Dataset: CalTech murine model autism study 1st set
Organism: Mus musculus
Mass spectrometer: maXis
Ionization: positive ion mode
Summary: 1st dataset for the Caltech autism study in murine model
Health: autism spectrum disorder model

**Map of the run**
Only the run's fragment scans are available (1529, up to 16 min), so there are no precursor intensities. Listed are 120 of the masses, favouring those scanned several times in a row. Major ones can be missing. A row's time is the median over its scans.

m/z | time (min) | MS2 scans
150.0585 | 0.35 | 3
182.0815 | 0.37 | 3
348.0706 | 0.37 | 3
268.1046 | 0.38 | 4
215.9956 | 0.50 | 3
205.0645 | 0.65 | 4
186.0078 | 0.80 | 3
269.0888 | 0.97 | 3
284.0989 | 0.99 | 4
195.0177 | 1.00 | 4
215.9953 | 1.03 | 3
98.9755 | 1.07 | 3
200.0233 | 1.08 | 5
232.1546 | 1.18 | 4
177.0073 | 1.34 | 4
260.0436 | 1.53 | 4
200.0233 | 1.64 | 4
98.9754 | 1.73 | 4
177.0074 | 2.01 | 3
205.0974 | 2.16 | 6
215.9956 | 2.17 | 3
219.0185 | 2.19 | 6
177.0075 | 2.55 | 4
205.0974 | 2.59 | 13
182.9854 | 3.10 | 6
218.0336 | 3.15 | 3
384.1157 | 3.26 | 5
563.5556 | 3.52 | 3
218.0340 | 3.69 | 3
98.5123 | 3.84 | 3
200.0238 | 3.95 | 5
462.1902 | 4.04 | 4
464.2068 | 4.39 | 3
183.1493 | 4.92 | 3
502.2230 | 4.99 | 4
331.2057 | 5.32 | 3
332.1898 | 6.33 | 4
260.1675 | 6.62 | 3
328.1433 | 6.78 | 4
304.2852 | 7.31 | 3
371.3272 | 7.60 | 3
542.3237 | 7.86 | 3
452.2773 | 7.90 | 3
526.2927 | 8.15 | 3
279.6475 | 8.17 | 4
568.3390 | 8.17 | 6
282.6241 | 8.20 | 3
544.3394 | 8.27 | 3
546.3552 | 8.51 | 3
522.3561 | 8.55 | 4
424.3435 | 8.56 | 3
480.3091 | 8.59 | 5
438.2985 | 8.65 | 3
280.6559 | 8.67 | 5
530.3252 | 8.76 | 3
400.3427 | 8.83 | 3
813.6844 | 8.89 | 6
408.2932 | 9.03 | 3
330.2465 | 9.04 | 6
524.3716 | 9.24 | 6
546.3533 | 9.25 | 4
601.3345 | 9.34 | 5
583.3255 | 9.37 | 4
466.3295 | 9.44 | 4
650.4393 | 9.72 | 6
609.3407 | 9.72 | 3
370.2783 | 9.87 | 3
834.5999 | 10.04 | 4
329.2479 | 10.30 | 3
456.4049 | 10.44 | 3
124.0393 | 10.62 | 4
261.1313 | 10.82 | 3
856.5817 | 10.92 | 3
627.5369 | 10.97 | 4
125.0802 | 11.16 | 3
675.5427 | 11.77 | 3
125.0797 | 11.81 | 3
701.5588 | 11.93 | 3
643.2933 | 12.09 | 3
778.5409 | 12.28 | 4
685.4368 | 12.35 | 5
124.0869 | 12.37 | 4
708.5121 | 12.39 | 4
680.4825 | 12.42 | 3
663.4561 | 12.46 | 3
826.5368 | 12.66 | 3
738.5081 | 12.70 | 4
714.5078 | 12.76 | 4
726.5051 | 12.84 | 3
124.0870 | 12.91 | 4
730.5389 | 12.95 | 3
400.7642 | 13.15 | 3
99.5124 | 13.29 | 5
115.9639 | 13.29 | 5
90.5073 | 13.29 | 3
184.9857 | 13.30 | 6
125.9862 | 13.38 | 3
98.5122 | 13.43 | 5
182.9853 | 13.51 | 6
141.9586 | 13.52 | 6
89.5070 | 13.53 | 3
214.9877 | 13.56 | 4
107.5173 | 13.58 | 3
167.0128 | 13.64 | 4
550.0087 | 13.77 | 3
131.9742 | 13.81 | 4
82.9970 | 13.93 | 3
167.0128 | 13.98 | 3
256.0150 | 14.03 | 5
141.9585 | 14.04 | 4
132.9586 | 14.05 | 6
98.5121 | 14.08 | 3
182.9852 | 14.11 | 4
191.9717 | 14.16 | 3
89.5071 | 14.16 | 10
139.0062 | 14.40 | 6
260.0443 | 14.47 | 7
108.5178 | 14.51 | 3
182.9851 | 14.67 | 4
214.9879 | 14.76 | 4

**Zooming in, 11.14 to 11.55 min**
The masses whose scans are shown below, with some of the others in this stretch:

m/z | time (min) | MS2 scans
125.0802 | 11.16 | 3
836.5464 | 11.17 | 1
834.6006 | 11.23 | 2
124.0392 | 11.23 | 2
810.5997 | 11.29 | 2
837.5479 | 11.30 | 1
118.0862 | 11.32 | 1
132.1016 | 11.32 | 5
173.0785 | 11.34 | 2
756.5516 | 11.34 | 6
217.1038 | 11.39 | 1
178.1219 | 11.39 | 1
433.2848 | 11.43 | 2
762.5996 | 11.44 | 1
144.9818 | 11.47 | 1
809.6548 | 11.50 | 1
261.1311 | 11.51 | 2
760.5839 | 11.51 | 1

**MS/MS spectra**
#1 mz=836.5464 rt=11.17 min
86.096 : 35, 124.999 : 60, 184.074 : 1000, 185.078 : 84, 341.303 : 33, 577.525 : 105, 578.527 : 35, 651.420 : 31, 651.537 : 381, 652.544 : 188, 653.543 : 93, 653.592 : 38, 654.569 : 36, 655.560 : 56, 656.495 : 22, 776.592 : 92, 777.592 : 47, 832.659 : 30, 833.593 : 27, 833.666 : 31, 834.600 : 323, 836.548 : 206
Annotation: Fragments are those of a phosphatidylserine. Mass fits PS 40:6, C46H78NO10P, as [M+H]+.

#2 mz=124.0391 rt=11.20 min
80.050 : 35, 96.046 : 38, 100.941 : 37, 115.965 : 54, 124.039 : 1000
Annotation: Fragment formulas: 96.046 C5H6NO+, 80.050 C5H6N+. Likely formula C6H5NO2 ([M+H]+, ion C6H6NO2+).

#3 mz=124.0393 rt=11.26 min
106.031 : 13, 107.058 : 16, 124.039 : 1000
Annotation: Best ion formula, uncertain: C6H6NO2+. This scan alone may not settle the call.

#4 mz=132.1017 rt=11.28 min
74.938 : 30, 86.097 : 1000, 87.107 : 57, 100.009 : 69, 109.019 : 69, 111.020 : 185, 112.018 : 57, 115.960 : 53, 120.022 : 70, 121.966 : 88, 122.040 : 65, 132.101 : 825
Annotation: Tentatively Leucine, CC(C)CC(N)C(=O)O or a related isomer (C6H13NO2, [M+H]+). This scan alone may not settle the call. (p = 0.58)

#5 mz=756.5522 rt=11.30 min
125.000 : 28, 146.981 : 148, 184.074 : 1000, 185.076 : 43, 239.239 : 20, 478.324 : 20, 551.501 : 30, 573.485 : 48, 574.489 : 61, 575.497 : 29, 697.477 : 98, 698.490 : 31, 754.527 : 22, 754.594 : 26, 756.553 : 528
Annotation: Assigned product ions: 697.477 C39H70O8P+, 573.485 C37H65O4+, 184.074 C5H15NO4P+. Likely formula C42H78NO8P ([M+H]+, ion C42H79NO8P+). (p = 0.93)

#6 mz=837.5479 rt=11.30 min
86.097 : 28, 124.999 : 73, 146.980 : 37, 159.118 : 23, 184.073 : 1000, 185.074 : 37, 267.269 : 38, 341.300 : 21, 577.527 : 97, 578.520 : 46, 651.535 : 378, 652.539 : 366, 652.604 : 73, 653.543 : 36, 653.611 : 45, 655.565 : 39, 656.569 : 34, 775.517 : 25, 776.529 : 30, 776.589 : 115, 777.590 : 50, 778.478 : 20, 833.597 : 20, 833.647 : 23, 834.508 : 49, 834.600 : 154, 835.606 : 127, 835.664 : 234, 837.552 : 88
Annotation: Probably PS 40:6, C46H78NO10P, as [M+H]+. The selected precursor is its M+1 isotope peak. (p = 0.88)

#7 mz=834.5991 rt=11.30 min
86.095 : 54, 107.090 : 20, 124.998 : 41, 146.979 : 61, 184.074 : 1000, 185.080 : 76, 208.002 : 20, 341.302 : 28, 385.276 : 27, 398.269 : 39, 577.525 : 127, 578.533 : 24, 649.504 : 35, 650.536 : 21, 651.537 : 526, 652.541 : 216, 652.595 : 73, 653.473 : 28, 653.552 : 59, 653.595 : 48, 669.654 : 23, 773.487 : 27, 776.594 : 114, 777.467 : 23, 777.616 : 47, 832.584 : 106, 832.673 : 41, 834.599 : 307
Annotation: Assigned ions: 776.594 C46H83NO6P+, 184.074 C5H15NO4P+. [M+H]+ of PC 40:6, C48H84NO8P. (p = 0.91)

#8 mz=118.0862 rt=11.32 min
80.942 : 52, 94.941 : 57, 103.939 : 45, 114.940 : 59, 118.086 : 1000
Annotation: Composition C5H12NO2+; not identified further.

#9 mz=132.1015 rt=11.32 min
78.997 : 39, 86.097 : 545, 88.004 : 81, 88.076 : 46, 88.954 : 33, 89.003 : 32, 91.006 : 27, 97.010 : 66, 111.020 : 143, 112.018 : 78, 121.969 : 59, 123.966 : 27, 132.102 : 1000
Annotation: Likely formula C6H13NO2 ([M+H]+, ion C6H14NO2+). This scan alone may not settle the call. (p = 0.93)

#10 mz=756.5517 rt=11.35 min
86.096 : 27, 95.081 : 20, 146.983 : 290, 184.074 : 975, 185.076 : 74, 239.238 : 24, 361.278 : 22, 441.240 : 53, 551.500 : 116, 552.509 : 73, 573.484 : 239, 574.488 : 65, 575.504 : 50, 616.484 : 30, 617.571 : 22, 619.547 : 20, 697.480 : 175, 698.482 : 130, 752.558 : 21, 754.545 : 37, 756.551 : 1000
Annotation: Likely formula C42H78NO8P ([M+H]+, ion C42H79NO8P+). (p = 0.84)

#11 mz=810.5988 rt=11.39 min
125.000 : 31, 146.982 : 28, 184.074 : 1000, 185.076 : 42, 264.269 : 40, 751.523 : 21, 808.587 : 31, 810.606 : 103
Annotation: Likely formula C46H84NO8P ([M+H]+, ion C46H85NO8P+). (p = 0.97)

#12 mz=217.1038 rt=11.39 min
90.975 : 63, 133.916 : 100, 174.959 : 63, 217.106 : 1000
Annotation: Reads as inorganic or metal-containing ion. This scan alone may not settle the call. (p = 0.65)

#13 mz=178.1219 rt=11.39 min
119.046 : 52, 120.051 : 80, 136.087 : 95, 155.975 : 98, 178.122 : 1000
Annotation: Best ion formula, uncertain: C11H16NO+. This scan alone may not settle the call.

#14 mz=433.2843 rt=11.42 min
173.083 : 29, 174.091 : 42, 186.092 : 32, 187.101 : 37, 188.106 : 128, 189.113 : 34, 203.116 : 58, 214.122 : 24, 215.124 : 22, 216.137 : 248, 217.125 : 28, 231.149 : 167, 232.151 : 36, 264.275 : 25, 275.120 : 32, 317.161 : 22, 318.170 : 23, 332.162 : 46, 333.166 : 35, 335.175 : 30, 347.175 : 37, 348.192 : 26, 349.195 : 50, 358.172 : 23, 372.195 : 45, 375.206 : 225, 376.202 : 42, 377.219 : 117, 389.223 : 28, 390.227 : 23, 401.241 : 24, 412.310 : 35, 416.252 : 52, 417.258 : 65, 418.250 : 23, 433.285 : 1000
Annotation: Best ion formula, uncertain: C28H37N2O2+. This scan alone may not settle the call.

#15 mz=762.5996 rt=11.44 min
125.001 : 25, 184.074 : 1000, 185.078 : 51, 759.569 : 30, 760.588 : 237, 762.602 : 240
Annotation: phosphatidylcholine; PC 34:0; C42H84NO8P; [M+H]+.

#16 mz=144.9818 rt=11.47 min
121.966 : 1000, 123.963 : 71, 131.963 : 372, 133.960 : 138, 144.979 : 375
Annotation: Reads as inorganic or metal-containing ion. (p = 0.80)

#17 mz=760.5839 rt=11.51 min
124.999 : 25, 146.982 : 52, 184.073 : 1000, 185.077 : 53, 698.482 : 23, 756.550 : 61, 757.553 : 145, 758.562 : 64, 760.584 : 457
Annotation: Likely formula C42H82NO8P ([M+H]+, ion C42H83NO8P+). (p = 0.94)

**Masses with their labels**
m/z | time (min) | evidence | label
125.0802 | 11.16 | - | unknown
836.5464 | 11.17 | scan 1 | PS 40:6, C46H78NO10P [M+H]+
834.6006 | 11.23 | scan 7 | PC 40:6, C48H84NO8P [M+H]+
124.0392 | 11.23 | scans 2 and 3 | probably C6H5NO2 [M+H]+
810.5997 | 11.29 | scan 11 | probably C46H84NO8P [M+H]+
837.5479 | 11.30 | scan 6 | perhaps an isotope peak of C46H79NO10P+
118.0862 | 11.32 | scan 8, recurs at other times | probably C5H12NO2+ (perhaps background, or a peak's tail)
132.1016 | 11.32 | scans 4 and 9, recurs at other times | tentatively Leucine or an isomer, C6H13NO2 [M+H]+ (perhaps background, or a peak's tail)
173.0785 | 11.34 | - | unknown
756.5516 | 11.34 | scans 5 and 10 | probably C42H78NO8P [M+H]+
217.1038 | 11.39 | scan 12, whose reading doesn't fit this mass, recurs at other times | unknown (perhaps background, or a peak's tail)
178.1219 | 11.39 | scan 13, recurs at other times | tentatively C11H16NO+ (perhaps background, or a peak's tail)
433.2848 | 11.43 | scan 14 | tentatively C28H37N2O2+
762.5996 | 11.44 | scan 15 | PC 34:0, C42H84NO8P [M+H]+
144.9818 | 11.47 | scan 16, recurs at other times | probably an inorganic or metal-containing ion (perhaps background, or a peak's tail)
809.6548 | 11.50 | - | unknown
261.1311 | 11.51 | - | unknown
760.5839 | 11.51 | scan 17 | probably C42H82NO8P [M+H]+